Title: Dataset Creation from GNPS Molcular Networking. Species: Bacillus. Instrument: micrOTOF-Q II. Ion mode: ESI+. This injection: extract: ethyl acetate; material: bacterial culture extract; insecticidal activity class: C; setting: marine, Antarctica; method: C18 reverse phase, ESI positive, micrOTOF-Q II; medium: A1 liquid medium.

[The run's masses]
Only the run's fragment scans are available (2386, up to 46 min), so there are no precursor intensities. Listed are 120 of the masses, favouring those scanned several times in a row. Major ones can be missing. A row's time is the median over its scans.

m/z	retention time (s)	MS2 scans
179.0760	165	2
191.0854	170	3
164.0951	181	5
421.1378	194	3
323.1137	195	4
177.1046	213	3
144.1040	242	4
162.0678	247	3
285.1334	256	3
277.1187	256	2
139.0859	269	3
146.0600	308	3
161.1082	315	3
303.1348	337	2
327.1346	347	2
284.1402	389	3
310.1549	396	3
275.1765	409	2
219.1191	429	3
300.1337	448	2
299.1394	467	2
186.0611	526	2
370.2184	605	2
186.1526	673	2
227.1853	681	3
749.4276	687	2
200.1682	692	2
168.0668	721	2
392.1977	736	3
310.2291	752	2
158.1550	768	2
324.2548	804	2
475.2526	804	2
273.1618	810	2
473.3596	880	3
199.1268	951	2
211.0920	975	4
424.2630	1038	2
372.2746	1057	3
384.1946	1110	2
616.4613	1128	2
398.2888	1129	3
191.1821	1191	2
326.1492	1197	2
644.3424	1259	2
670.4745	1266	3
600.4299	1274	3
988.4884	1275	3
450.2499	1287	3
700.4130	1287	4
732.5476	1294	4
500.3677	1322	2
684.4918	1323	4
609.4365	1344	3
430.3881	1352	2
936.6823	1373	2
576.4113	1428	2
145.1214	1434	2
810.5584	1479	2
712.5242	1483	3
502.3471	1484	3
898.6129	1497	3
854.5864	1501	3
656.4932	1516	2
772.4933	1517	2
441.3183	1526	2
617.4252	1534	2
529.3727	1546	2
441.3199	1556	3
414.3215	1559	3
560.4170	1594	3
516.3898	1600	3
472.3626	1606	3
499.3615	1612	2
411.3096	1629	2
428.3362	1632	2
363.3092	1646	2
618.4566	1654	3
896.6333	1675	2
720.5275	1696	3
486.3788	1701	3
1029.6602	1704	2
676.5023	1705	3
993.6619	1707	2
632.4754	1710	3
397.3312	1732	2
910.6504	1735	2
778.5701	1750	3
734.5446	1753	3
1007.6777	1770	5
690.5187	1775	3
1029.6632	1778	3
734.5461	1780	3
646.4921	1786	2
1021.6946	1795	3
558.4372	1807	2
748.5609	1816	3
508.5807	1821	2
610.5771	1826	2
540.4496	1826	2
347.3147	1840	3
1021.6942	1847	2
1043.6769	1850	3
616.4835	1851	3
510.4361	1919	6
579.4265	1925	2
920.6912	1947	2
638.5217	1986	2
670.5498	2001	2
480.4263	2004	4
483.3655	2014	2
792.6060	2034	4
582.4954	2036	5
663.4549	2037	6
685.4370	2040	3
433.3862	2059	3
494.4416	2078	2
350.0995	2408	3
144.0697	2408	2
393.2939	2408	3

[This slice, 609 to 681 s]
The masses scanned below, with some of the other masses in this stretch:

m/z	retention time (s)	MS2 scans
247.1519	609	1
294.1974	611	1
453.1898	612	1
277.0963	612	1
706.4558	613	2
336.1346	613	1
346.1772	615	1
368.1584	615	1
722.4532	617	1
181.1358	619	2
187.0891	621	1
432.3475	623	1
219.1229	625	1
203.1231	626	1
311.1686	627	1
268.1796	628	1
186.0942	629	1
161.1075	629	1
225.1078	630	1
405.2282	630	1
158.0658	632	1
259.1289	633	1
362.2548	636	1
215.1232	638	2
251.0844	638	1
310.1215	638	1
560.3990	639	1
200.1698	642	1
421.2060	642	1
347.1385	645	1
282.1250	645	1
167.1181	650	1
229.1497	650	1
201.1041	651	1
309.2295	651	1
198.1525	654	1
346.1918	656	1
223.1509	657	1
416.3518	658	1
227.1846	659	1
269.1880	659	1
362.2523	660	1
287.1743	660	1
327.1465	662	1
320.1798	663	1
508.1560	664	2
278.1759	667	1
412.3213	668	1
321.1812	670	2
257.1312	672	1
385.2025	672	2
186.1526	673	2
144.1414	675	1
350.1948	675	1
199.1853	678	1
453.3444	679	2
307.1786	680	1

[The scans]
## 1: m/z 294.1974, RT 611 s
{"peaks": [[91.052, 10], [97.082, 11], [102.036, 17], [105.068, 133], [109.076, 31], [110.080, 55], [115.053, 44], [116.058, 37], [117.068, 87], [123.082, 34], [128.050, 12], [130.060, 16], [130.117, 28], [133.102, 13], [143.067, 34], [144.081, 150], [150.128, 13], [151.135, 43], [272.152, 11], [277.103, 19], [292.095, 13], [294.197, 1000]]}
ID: Tentative composition C19H24N3+. Estimated probability 0.58.
Peak assignments:
m/z 294.197 C19H24N3+ (precursor)
m/z 150.128 C10H16N+
m/z 144.081 C10H10N+
m/z 133.102 C10H13+
m/z 128.050 C9H6N+
m/z 117.068 C9H9+
m/z 115.053 C9H7+
m/z 109.076 C6H9N2+
m/z 105.068 C8H9+

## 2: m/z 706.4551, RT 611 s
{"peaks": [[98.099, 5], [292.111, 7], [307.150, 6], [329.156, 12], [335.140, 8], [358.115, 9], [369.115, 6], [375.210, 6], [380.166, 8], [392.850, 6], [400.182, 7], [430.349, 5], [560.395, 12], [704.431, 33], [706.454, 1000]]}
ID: Neutral losses: C6H10O4 to 560.395. Ranked ion formulas (unconfirmed): C39H64NO10+ 0.11. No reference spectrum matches.

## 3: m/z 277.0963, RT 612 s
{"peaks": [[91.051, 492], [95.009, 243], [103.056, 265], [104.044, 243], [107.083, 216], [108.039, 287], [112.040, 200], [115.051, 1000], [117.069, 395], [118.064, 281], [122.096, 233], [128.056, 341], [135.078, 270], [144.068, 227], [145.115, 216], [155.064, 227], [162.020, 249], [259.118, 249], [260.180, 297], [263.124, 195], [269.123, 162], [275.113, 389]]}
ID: By mass alone: 112.040 C5H6NO2+. No confident formula. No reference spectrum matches.

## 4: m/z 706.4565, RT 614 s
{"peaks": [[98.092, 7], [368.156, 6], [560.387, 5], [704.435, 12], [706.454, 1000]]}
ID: Tentative composition C39H64NO10+.

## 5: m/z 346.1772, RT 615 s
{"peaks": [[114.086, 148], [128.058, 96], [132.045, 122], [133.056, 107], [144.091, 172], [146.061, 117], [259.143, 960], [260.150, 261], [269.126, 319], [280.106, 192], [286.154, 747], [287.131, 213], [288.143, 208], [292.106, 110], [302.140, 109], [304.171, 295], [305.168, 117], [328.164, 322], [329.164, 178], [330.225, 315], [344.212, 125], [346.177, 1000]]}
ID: Neutral losses: H2O to 328.164, C2H4O2 to 286.154. Ranked ion formulas (unconfirmed): C18H24N3O4+ 0.55. Top candidate: [M+H]+ of C18H23N3O4. If C18H24N3O4+: fragments: 328.164 C18H22N3O3+, 302.140 C17H20NO4+, 286.154 C16H20N3O2+, 280.106 C16H14N3O2+, 269.126 C16H17N2O2+, 259.143 C15H19N2O2+, 146.061 C9H8NO+, 132.045 C8H6NO+. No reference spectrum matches.

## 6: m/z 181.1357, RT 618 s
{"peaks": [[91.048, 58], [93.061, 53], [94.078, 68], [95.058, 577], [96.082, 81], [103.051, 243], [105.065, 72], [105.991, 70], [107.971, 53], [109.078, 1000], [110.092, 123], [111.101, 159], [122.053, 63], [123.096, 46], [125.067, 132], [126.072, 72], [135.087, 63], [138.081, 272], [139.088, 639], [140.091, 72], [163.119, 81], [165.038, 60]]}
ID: Tentative composition C10H17N2O+. A better scan would help confirm this. Some main peaks are unassigned, so the spectrum may be mixed.

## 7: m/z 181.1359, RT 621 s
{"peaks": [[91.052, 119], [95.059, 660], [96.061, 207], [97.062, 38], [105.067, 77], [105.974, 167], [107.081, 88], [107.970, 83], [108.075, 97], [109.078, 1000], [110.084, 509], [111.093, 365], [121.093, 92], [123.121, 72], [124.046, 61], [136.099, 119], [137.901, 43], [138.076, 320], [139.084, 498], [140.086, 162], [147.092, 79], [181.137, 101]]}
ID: Tentative composition C10H17N2O+. A better scan would help confirm this. Some main peaks are unassigned, so the spectrum may be mixed.

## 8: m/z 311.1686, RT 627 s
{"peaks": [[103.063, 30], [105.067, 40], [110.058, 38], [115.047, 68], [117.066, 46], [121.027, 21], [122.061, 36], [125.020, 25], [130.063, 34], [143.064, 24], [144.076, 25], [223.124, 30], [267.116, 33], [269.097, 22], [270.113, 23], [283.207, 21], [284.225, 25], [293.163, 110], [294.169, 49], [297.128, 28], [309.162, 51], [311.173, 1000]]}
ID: No confident formula. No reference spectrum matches.

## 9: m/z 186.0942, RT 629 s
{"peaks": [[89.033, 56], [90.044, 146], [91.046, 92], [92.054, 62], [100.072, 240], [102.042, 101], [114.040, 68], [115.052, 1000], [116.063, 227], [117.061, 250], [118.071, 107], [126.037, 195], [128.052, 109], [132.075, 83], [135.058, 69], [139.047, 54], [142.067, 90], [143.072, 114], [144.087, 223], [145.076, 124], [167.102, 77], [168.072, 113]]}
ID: Ranked ion formulas (unconfirmed): C9H16NOS+ 0.17. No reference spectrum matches.

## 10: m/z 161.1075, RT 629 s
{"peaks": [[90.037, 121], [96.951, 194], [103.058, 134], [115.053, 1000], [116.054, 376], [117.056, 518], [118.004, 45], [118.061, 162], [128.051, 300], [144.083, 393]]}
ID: C10H13N2+; most likely C10H12N2 as [M+H]+. No structure assigned.

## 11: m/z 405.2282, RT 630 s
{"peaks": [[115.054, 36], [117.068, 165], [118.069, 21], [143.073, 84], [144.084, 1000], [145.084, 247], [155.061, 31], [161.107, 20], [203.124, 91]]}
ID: Tentative composition C24H29N4O2+. Some main peaks are unassigned, so the spectrum may be mixed.

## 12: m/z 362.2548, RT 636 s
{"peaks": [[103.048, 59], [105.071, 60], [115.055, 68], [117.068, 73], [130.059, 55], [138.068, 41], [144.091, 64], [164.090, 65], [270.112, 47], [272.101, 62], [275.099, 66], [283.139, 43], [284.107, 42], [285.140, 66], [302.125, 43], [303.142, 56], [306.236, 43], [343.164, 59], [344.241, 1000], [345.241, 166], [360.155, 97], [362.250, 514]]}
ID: Neutral losses: H2O to 344.241. Ranked ion formulas (unconfirmed): C18H36NO6+ 0.81. Top candidate: [M+H]+ of C18H35NO6. If C18H36NO6+: fragment formulas: 344.241 C18H34NO5+, 164.090 C6H14NO4+, 117.068 C9H9+, 115.055 C9H7+, 105.071 C8H9+. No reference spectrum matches.

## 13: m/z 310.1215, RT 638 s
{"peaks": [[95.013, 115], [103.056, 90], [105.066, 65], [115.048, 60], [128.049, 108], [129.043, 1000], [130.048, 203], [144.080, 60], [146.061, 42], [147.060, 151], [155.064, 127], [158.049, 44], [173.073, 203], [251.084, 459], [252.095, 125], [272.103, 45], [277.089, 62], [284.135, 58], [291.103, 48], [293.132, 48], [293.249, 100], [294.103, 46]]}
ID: By mass alone: 115.048 C4H7N2O2+. Ranked ion formulas (unconfirmed): C14H20N3O3S+ 0.19. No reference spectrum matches.

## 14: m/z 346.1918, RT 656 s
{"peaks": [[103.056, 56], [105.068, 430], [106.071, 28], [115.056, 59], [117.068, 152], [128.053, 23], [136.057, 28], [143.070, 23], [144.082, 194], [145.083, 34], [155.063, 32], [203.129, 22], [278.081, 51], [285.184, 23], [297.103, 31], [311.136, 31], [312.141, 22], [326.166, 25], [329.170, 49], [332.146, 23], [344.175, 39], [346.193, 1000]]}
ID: Tentative composition C22H24N3O+. Estimated probability 0.58.
Peak assignments:
m/z 346.193 C22H24N3O+ (precursor)
m/z 144.082 C10H10N+
m/z 117.068 C9H9+
m/z 105.068 C8H9+

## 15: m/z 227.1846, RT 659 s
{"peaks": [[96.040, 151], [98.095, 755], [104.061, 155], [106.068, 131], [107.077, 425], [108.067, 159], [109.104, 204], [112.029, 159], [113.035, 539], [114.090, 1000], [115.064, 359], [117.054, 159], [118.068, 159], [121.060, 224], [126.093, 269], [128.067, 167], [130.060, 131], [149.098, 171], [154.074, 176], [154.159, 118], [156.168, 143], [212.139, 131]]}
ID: By mass alone: 154.159 C10H20N+, 98.095 C6H12N+. No confident formula. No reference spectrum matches.

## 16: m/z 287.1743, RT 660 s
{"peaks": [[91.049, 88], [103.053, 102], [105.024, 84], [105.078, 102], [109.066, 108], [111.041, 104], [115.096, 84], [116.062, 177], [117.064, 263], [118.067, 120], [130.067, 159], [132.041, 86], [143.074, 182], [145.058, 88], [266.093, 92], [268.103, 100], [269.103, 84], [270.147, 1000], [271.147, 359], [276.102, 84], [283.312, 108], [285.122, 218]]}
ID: Tentative composition C17H23N2O2+. Estimated probability 0.69.
Peak assignments:
m/z 270.147 C17H20NO2+ (loss of NH3)
m/z 117.064 C4H9N2O2+
m/z 109.066 C7H9O+
m/z 103.053 C8H7+
m/z 91.049 C2H7N2O2+

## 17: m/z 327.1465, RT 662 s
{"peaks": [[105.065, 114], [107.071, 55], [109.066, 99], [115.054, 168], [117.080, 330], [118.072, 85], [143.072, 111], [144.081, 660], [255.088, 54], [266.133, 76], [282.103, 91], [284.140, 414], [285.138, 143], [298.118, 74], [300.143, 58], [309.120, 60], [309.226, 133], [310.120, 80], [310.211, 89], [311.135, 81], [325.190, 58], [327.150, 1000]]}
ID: Neutral losses: NH3 to 310.120, HNCO to 284.140. By mass alone: 115.054 C9H7+. Ranked ion formulas (unconfirmed): C14H23N4O3S+ 0.16. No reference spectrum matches.

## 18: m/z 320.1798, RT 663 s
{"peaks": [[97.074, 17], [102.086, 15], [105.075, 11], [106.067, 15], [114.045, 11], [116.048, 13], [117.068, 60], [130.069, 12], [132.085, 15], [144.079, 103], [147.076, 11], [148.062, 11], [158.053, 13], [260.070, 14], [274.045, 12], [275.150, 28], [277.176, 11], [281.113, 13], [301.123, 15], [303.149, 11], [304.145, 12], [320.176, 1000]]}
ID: Neutral losses: NH3 to 303.149. No confident formula. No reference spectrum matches.

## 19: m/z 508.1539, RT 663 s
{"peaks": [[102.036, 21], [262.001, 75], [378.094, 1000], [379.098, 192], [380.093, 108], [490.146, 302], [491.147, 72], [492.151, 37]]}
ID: Ranked ion formulas (unconfirmed): C26H26N3O6S+ 0.15. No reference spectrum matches.

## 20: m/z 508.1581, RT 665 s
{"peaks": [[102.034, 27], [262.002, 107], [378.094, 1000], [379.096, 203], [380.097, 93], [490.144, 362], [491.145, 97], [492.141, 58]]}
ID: Neutral losses: H2O to 490.144. Ranked ion formulas (unconfirmed): C25H25F3NO7+ 0.22. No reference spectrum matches.

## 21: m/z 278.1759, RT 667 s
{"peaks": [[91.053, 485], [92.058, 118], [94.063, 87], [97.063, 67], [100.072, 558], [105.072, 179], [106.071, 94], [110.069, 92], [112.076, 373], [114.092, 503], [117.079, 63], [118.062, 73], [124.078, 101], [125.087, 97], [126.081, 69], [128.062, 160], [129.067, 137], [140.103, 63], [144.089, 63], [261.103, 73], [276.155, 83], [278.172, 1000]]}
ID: Tentative composition C16H24NO3+. Estimated probability 0.61.
Peak assignments:
m/z 278.172 C16H24NO3+ (precursor)
m/z 114.092 C6H12NO+
m/z 112.076 C6H10NO+
m/z 97.063 C6H9O+
m/z 94.063 C6H8N+
m/z 91.053 C7H7+

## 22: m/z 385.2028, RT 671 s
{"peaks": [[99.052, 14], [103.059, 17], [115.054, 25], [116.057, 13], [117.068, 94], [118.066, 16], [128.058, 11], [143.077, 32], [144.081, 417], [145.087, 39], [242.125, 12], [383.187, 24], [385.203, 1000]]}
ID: Tentative composition C24H25N4O+. Estimated probability 0.59.
Peak assignments:
m/z 385.203 C24H25N4O+ (precursor)
m/z 144.081 C10H10N+
m/z 117.068 C9H9+
m/z 115.054 C9H7+
Ranked candidates for C24H26N4O2 [M+H-H2O]+:
N,N'-bis[2-(1H-indol-3-yl)ethyl]butanediamide, O=C(CCC(=O)NCCc1c[nH]c2ccccc12)NCCc1c[nH]c2ccccc12: 19%
something else: 81%

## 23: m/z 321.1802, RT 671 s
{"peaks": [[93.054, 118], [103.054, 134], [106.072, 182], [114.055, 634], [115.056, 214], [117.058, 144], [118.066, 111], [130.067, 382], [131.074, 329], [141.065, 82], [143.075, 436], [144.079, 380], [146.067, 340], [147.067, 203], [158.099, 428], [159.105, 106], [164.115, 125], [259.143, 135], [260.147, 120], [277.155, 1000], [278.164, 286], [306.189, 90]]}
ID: By mass alone: 114.055 C5H8NO2+. No confident formula. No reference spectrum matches.

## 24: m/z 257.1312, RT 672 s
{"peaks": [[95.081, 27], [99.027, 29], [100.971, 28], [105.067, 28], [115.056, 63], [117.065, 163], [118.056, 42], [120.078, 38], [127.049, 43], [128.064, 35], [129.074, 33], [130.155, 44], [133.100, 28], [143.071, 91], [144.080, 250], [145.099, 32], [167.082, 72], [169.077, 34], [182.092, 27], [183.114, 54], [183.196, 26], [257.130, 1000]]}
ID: Ranked ion formulas (unconfirmed): C12H21N2O2S+ 0.35. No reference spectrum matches.

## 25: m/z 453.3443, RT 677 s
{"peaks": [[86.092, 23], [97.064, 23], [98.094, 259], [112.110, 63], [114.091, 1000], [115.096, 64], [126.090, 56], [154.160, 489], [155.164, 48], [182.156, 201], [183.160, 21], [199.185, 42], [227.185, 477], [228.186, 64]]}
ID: Composition C24H45N4O4+; not identified further. Estimated probability 0.96.
Peak assignments:
m/z 227.185 C11H23N4O+
m/z 154.160 C10H20N+
m/z 126.090 C7H12NO+
m/z 114.091 C6H12NO+
m/z 112.110 C7H14N+

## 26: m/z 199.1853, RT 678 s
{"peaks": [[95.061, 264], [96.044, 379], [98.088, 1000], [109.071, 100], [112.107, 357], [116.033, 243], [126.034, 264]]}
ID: No confident formula. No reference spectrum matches.

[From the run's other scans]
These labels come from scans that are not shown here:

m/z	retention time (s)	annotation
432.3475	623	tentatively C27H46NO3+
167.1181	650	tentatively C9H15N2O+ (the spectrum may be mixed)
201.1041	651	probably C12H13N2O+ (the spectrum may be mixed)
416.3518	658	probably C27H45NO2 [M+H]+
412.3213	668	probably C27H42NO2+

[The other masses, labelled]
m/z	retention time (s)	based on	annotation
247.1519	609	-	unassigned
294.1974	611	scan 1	tentatively C19H24N3+
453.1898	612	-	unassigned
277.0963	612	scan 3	unassigned
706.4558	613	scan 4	tentatively C39H64NO10+
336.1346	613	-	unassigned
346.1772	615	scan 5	unassigned
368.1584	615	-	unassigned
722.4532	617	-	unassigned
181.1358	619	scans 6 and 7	tentatively C10H17N2O+ (the spectrum may be mixed)
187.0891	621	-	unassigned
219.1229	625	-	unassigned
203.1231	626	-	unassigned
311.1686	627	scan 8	unassigned
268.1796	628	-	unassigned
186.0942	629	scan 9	unassigned
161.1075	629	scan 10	probably C10H12N2 [M+H]+
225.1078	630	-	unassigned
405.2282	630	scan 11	tentatively C24H29N4O2+ (the spectrum may be mixed)
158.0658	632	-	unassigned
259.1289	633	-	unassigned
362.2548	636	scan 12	unassigned
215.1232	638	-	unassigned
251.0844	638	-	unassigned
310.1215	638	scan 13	unassigned
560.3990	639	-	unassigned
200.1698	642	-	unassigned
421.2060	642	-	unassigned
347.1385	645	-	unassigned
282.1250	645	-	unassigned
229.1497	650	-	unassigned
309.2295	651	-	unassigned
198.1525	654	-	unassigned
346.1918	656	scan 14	tentatively C22H24N3O+
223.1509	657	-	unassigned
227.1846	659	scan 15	unassigned
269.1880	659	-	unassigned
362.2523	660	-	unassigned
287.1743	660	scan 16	tentatively C17H23N2O2+
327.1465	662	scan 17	unassigned
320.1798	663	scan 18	unassigned
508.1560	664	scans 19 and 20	unassigned
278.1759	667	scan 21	tentatively C16H24NO3+
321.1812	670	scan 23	unassigned
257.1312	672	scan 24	unassigned
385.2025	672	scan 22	tentatively C24H25N4O+
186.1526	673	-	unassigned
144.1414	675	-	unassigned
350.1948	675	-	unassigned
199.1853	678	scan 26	unassigned
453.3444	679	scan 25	C24H45N4O4+
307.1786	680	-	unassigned